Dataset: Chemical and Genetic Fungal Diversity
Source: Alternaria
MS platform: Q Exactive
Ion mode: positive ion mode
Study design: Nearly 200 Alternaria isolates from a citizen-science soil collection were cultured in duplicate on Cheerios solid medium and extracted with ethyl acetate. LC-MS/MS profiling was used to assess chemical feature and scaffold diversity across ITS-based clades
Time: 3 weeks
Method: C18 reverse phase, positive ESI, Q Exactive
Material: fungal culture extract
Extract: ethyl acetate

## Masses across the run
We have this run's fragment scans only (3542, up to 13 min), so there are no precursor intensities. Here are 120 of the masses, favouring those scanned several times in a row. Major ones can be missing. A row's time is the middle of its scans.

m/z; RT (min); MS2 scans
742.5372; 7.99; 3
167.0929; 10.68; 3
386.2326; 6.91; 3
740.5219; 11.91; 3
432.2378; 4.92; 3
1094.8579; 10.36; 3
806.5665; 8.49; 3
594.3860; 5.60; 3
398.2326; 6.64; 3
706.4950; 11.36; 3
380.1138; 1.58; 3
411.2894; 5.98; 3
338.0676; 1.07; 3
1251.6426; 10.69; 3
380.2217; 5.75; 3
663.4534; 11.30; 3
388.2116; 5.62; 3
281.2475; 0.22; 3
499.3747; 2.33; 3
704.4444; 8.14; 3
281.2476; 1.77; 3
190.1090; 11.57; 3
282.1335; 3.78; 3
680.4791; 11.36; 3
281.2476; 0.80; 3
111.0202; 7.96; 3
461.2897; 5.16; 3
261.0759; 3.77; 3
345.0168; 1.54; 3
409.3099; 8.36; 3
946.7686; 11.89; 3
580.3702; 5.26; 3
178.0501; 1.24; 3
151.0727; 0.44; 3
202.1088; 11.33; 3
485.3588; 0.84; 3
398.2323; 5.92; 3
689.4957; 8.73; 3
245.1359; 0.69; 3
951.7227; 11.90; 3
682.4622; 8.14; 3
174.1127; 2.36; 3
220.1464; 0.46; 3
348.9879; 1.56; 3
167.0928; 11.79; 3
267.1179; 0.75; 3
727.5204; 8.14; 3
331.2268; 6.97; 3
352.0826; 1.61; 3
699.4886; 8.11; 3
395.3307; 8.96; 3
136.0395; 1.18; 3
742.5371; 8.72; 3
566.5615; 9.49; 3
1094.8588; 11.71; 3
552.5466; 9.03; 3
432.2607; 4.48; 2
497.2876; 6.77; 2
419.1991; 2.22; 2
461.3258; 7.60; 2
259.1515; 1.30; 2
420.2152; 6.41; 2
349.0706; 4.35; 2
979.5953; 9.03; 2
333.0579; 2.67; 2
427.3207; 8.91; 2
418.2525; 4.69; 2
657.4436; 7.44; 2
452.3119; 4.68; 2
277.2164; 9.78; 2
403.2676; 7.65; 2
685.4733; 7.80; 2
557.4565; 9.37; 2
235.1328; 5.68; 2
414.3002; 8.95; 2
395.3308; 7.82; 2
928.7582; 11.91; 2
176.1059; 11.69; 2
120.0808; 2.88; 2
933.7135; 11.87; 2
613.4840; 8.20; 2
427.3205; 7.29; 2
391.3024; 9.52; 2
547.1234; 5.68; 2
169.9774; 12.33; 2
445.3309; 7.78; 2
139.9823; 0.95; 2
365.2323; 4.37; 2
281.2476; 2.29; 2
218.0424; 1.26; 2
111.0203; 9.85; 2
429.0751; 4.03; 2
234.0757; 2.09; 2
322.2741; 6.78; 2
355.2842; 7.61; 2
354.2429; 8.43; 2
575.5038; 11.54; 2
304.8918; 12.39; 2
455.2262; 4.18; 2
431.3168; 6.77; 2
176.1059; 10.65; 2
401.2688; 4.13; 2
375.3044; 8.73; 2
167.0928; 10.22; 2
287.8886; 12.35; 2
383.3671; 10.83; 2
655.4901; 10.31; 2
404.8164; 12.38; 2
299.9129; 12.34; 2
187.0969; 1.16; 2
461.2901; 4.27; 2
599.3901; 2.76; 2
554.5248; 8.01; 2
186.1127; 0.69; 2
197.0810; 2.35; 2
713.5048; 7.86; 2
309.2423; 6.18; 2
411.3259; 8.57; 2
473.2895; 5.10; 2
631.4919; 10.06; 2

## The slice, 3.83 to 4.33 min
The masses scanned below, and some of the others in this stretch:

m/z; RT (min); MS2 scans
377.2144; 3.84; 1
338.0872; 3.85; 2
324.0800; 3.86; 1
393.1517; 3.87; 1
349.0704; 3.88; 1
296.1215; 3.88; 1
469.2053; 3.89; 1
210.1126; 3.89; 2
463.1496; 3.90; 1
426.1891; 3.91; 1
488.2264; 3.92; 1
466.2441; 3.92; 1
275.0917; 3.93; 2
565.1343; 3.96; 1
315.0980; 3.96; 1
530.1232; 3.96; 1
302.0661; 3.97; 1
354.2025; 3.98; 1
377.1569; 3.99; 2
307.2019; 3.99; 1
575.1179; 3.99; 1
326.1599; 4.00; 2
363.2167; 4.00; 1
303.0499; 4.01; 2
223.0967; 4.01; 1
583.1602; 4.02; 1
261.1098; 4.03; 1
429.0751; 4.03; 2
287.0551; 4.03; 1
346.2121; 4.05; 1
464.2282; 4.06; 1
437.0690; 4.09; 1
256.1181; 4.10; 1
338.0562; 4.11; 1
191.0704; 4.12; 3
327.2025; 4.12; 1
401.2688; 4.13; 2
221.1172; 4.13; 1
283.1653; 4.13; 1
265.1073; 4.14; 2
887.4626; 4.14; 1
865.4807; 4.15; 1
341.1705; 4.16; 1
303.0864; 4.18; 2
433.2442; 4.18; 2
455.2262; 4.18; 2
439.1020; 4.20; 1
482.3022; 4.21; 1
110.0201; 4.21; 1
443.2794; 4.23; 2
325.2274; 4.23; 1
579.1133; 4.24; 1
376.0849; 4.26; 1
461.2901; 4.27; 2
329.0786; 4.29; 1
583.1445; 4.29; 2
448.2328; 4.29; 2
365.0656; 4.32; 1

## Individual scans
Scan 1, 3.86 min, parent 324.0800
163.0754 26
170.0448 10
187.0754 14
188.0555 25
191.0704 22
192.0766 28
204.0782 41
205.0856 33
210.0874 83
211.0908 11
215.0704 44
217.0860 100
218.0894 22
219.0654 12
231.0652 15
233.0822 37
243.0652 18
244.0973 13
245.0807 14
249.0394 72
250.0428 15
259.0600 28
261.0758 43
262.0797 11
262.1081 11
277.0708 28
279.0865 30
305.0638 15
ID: Reads as metal adduct ion.

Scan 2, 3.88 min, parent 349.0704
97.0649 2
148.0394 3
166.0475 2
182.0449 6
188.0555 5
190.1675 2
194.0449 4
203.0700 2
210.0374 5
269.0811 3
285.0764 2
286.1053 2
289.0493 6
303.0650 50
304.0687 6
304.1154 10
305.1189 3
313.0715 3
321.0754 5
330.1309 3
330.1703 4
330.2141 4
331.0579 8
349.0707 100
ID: C20H13O6+; most likely C20H12O6 as [M+H]+. No structure assigned. A better scan would help confirm this.
Annotated peaks: 349.0707 C20H13O6+ (precursor) | 321.0754 C19H13O5+ (loss of CO) | 303.0650 C19H11O4+ (loss of CH2O2)

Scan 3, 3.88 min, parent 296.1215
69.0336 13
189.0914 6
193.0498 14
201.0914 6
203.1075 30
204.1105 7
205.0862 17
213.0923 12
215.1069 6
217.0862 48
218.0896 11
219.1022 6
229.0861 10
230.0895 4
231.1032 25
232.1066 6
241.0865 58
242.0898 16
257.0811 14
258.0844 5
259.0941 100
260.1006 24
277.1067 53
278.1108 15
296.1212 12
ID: Neutral losses: 2 H2O to 260.1006. Fragments with one fitting formula: 69.0336 C4H5O+.

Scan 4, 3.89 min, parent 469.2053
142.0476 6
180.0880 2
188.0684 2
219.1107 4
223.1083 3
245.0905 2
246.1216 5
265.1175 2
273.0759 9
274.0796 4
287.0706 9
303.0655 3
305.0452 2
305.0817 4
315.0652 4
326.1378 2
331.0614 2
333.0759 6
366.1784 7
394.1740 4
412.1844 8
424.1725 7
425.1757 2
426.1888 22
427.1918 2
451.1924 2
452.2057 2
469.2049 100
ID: Neutral losses: C2H5NO2 to 394.1740.

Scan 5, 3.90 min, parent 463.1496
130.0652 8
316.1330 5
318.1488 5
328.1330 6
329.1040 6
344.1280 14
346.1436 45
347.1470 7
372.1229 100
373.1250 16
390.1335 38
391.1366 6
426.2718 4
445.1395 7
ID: C25H23N2O7+; most likely C25H22N2O7 as [M+H]+. No structure assigned.
Annotated peaks: 445.1395 C25H21N2O6+ (loss of H2O) | 390.1335 C23H20NO5+ (loss of C2H3NO2) | 372.1229 C23H18NO4+ (loss of C2H5NO3) | 346.1436 C22H20NO3+ (loss of C3H3NO4) | 344.1280 C22H18NO3+ (loss of C3H5NO4) | 328.1330 C22H18NO2+ (loss of C3H5NO5) | 318.1488 C21H20NO2+ (loss of C4H3NO5) | 316.1330 C21H18NO2+ (loss of C4H5NO5) | 130.0652 C9H8N+

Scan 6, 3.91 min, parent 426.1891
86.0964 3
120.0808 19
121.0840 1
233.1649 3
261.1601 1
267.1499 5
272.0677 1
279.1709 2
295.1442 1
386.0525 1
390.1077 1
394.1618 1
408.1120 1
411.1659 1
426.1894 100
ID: C22H29NNaO6+; most likely C22H29NO6 as [M+Na]+. No structure assigned. Another ion of the same compound would help confirm this.
Annotated peaks: 426.1894 C22H29NNaO6+ (precursor) | 394.1618 C21H25NNaO5+ (loss of CH4O) | 120.0808 C8H10N+ | 86.0964 C5H12N+

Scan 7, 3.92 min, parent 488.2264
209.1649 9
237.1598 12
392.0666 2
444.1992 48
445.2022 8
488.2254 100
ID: Tentative composition C26H34NO8+. A better scan would help confirm this.

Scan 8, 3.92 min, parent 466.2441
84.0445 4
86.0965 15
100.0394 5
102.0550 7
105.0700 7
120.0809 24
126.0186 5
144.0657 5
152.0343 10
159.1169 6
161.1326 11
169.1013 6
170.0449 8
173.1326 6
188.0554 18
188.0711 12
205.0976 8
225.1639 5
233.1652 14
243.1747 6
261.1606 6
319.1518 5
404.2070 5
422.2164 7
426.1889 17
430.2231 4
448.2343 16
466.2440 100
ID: C24H36NO8+; most likely C24H35NO8 as [M+H]+. No structure assigned.
Annotated peaks: 466.2440 C24H36NO8+ (precursor) | 448.2343 C24H34NO7+ (loss of H2O) | 430.2231 C24H32NO6+ (loss of 2 H2O) | 422.2164 C22H32NO7+ (loss of C2H4O) | 404.2070 C22H30NO6+ (loss of C2H6O2) | 243.1747 C17H23O+ | 225.1639 C17H21+ | 188.0711 C11H10NO2+ | 188.0554 C7H10NO5+ | 173.1326 C13H17+ | 170.0449 C7H8NO4+ | 169.1013 C13H13+ | 161.1326 C12H17+ | 159.1169 C12H15+ | 152.0343 C7H6NO3+ | 144.0657 C6H10NO3+ | 126.0186 C5H4NO3+ | 120.0809 C8H10N+ | 105.0700 C8H9+ | 102.0550 C4H8NO2+ | 100.0394 C4H6NO2+ | 86.0965 C5H12N+ | 84.0445 C4H6NO+

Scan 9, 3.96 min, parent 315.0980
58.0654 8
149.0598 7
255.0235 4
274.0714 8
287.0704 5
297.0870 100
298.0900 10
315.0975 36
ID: Tentative composition C16H15N2O5+.
Annotated peaks: 315.0975 C16H15N2O5+ (precursor) | 297.0870 C16H13N2O4+ (loss of H2O) | 274.0714 C14H12NO5+ (loss of C2H3N) | 149.0598 C9H9O2+ (loss of C7H6N2O3) | 58.0654 C3H8N+

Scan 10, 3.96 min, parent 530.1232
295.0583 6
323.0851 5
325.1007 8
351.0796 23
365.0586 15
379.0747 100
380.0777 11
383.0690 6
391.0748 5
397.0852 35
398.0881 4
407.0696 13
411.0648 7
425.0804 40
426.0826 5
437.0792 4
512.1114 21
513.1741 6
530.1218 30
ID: Candidate ion formulas, none certain: C24H24N3O9S+, score 0.43.

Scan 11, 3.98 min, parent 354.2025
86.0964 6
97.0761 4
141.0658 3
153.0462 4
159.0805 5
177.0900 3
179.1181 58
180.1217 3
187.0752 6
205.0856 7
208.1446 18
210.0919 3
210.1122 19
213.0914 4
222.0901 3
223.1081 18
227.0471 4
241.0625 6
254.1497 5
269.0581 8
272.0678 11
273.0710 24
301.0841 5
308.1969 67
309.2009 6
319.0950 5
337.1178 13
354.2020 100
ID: Neutral losses: CH2O2 to 308.1969, C6H10O4 to 208.1446. Fragments with one fitting formula: 141.0658 C6H9N2O2+, 97.0761 C5H9N2+, 86.0964 C5H12N+.

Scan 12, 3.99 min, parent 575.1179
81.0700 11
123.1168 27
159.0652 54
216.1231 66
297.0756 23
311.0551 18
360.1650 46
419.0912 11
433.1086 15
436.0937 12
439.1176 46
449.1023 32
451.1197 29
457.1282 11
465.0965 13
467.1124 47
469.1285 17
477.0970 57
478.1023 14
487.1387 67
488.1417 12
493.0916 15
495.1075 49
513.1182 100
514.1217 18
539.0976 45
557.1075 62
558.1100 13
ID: C30H23O12+; most likely C30H22O12 as [M+H]+. No structure assigned.
Annotated peaks: 557.1075 C30H21O11+ (loss of H2O) | 539.0976 C30H19O10+ (loss of 2 H2O) | 513.1182 C29H21O9+ (loss of CH2O3) | 495.1075 C29H19O8+ (loss of CH4O4) | 493.0916 C29H17O8+ | 487.1387 C28H23O8+ (loss of C2O4) | 477.0970 C29H17O7+ | 469.1285 C28H21O7+ (loss of C2H2O5) | 467.1124 C28H19O7+ (loss of C2H4O5) | 465.0965 C28H17O7+ (loss of C2H6O5) | 457.1282 C27H21O7+ (loss of C3H2O5) | 449.1023 C28H17O6+ (loss of C2H6O6) | 439.1176 C27H19O6+ (loss of C3H4O6) | 436.0937 C27H16O6+• | 433.1086 C28H17O5+ (loss of C2H6O7) | 419.0912 C27H15O5+ (loss of C3H8O7) | 311.0551 C17H11O6+ | 297.0756 C17H13O5+ | 159.0652 C7H11O4+ | 81.0700 C6H9+

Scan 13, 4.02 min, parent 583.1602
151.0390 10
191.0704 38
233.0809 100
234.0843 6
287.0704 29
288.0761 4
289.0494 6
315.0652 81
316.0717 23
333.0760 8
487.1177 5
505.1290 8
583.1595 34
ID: Tentative composition C33H27O10+. A better scan would help confirm this.
Annotated peaks: 583.1595 C33H27O10+ (precursor) | 505.1290 C31H21O7+ (loss of C2H6O3) | 487.1177 C31H19O6+ | 333.0760 C20H13O5+ | 315.0652 C20H11O4+ | 287.0704 C19H11O3+ | 233.0809 C13H13O4+ | 191.0704 C11H11O3+ | 151.0390 C8H7O3+

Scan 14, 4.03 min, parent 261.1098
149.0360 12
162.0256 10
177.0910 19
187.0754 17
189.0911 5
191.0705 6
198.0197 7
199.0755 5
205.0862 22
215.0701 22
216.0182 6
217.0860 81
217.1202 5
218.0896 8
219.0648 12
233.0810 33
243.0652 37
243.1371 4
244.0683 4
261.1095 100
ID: Likely calcium adduct ion: CaC7H22N2O4Na+.

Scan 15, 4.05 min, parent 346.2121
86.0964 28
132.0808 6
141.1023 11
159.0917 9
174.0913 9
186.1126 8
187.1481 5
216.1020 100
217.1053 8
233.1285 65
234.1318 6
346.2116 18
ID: [M+H]+ of C19H27N3O3; a weak lead is CCOC(=O)C(Cc1c[nH]c2ccccc12)NC(=O)C(N)CC(C)C or something close to it. Class: Carboxylic acids and derivatives.
Annotated peaks: 346.2116 C19H28N3O3+ (precursor) | 233.1285 C13H17N2O2+ (loss of C6H11NO) | 216.1020 C13H14NO2+ (loss of C6H14N2O) | 187.1481 C14H19+ (loss of C5H9N3O3) | 186.1126 C9H16NO3+ (loss of C10H12N2) | 174.0913 C11H12NO+ (loss of C8H16N2O2) | 159.0917 C10H11N2+ (loss of C9H17NO3) | 141.1023 C7H13N2O+ | 132.0808 C9H10N+ | 86.0964 C5H12N+

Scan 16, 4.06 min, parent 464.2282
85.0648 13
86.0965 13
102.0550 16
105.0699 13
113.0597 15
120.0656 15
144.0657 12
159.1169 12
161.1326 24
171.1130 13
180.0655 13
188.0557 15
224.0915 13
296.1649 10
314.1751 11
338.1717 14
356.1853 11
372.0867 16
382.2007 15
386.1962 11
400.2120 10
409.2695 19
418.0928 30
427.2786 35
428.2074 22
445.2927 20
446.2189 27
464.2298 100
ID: Tentative composition C24H34NO8+.
Annotated peaks: 464.2298 C24H34NO8+ (precursor) | 446.2189 C24H32NO7+ (loss of H2O) | 428.2074 C24H30NO6+ (loss of 2 H2O) | 400.2120 C23H30NO5+ (loss of CH2O2 + H2O) | 386.1962 C22H28NO5+ (loss of C2H6O3) | 382.2007 C23H28NO4+ | 356.1853 C21H26NO4+ (loss of C3H8O4) | 338.1717 C18H26O6+• | 314.1751 C19H24NO3+ (loss of C5H10O5) | 296.1649 C19H22NO2+ (loss of C5H12O6) | 224.0915 C11H14NO4+ | 188.0557 C7H10NO5+ | 180.0655 C9H10NO3+ | 161.1326 C12H17+ | 159.1169 C12H15+ | 144.0657 C6H10NO3+ | 120.0656 C4H10NO3+ | 113.0597 C6H9O2+ | 105.0699 C8H9+ | 102.0550 C4H8NO2+ | 86.0965 C5H12N+ | 85.0648 C5H9O+

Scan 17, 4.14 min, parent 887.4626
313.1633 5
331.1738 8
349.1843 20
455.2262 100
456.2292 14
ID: [2M+Na]+ of C22H32N4O5; a weak lead is CC(C)CC1NC(=O)C(C)N(C)C(=O)CNC(=O)C(C(O)c2ccccc2)N(C)C1=O or something close to it. Another ion of the same compound would help confirm this.

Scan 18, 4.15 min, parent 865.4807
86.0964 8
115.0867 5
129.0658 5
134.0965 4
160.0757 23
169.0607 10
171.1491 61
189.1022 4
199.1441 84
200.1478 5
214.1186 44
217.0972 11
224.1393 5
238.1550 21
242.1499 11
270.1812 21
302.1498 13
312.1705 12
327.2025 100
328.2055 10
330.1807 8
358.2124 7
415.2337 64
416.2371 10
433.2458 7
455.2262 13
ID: Comes out with scan 17, and the two masses fit one molecule, C22H32N4O5, as [2M+Na]+ there and [2M+H]+ here. So this ion is probably C44H65N8O10+.
Annotated peaks: 358.2124 C20H28N3O3+ | 330.1807 C18H24N3O3+ | 312.1705 C18H22N3O2+ | 302.1498 C16H20N3O3+ | 270.1812 C13H24N3O3+ | 242.1499 C11H20N3O3+ | 238.1550 C12H20N3O2+ | 224.1393 C11H18N3O2+ | 217.0972 C12H13N2O2+ | 214.1186 C9H16N3O3+ | 199.1441 C10H19N2O2+ | 189.1022 C11H13N2O+ | 171.1491 C9H19N2O+ | 169.0607 C7H9N2O3+ | 160.0757 C10H10NO+ | 134.0965 C9H12N+ | 129.0658 C5H9N2O2+ | 115.0867 C5H11N2O+ | 86.0964 C5H12N+

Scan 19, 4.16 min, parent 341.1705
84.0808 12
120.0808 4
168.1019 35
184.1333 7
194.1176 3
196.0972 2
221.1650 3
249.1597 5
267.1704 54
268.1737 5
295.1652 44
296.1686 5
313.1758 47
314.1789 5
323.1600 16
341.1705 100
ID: C16H25N2O6+; most likely C16H24N2O6 as [M+H]+. No structure assigned.
Annotated peaks: 341.1705 C16H25N2O6+ (precursor) | 323.1600 C16H23N2O5+ (loss of H2O) | 313.1758 C15H25N2O5+ (loss of CO) | 295.1652 C15H23N2O4+ (loss of CH2O2) | 267.1704 C14H23N2O3+ (loss of C2H2O3) | 249.1597 C14H21N2O2+ (loss of C2H4O4) | 221.1650 C13H21N2O+ (loss of C3H4O5) | 196.0972 C10H14NO3+ (loss of C6H11NO3) | 194.1176 C11H16NO2+ (loss of C5H9NO4) | 184.1333 C10H18NO2+ (loss of C6H7NO4) | 168.1019 C9H14NO2+ (loss of C7H11NO4) | 120.0808 C8H10N+ | 84.0808 C5H10N+

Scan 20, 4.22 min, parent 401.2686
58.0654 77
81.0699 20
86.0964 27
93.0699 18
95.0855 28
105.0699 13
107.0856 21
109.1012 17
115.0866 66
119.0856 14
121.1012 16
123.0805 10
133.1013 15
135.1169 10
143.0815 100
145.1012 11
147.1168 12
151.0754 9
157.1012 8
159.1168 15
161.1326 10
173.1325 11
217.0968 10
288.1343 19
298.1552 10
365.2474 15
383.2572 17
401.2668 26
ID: Neutral losses: H2O to 383.2572, 2 H2O to 365.2474. Fragments with one fitting formula: 173.1325 C13H17+, 161.1326 C12H17+, 159.1168 C12H15+, 157.1012 C12H13+, 147.1168 C11H15+, 145.1012 C11H13+, 143.0815 C6H11N2O2+, 135.1169 C10H15+, 133.1013 C10H13+, 123.0805 C8H11O+, 121.1012 C9H13+, 119.0856 C9H11+, 115.0866 C5H11N2O+, 109.1012 C8H13+, 107.0856 C8H11+, 105.0699 C8H9+, 95.0855 C7H11+, 93.0699 C7H9+, 86.0964 C5H12N+, 81.0699 C6H9+, 58.0654 C3H8N+.

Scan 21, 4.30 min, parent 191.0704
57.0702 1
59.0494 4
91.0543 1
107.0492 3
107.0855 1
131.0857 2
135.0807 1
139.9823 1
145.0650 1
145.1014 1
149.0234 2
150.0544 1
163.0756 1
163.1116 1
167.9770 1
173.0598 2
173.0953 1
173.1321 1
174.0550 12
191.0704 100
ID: Composition C11H11O3+; not identified further. A better scan would help confirm this.

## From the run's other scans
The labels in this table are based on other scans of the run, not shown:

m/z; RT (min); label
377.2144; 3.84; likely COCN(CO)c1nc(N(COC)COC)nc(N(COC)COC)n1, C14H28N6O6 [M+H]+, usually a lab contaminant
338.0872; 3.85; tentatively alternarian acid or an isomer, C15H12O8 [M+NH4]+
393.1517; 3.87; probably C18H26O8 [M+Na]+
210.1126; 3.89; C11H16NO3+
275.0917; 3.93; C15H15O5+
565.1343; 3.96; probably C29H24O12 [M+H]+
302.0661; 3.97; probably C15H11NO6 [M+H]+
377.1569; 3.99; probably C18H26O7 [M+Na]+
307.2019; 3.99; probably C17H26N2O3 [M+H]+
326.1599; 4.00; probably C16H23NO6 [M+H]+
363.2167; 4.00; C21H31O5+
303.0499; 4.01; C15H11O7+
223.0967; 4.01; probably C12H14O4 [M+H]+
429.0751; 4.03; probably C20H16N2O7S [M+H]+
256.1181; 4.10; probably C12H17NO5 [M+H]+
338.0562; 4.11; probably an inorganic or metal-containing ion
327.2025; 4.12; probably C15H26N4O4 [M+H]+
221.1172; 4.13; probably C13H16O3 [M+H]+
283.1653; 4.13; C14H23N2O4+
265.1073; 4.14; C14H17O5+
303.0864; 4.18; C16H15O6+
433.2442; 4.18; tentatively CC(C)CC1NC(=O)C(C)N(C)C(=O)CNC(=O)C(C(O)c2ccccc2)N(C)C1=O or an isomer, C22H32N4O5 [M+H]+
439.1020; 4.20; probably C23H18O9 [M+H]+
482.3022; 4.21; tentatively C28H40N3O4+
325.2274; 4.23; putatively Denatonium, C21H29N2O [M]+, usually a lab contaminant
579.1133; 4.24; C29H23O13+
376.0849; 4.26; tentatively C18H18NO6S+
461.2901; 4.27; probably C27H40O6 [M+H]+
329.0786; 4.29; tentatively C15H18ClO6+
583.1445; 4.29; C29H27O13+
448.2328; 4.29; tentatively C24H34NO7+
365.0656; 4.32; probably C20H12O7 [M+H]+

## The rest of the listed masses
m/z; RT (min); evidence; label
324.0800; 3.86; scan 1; probably a metal adduct ion
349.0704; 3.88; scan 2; probably C20H12O6 [M+H]+
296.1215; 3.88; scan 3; unassigned
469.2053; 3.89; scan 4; unassigned
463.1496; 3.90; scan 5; probably C25H22N2O7 [M+H]+
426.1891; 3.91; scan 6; probably C22H29NO6 [M+Na]+
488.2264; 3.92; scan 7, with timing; tentatively C26H34NO8+, though it may just be [M+Na]+ of the molecule that gives 466.2441 (C24H35NO8)
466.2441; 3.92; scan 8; probably C24H35NO8 [M+H]+
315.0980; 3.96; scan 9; tentatively C16H15N2O5+
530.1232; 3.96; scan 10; unassigned
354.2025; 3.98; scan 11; unassigned
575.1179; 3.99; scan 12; probably C30H22O12 [M+H]+
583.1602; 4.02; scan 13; tentatively C33H27O10+
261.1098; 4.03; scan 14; probably a calcium adduct ion
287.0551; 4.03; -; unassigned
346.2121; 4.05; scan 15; tentatively CCOC(=O)C(Cc1c[nH]c2ccccc12)NC(=O)C(N)CC(C)C or an isomer, C19H27N3O3 [M+H]+
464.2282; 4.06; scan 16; tentatively C24H34NO8+
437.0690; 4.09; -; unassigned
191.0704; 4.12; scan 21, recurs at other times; probably C11H11O3+ (perhaps background, or a peak's tail)
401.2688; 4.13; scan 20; unassigned
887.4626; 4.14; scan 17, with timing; probably [2M+Na]+ of the molecule that gives 433.2442 (C22H32N4O5)
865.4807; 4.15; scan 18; tentatively C44H65N8O10+
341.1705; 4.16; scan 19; probably C16H24N2O6 [M+H]+
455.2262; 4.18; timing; probably [M+Na]+ of the molecule that gives 433.2442 (C22H32N4O5)
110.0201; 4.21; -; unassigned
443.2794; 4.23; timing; probably [M+H-H2O]+ of the molecule that gives 461.2901 (C27H40O6)

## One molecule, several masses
- At 4.18 min, 3 masses probably come from one molecule, tentatively CC(C)CC1NC(=O)C(C)N(C)C(=O)CNC(=O)C(C(O)c2ccccc2)N(C)C1=O or an isomer (C22H32N4O5): 433.2442 [M+H]+, 455.2262 [M+Na]+ and 887.4626 [2M+Na]+.
- At 4.27 min, 2 masses probably come from one molecule, C27H40O6: 461.2901 [M+H]+ and 443.2794 [M+H-H2O]+.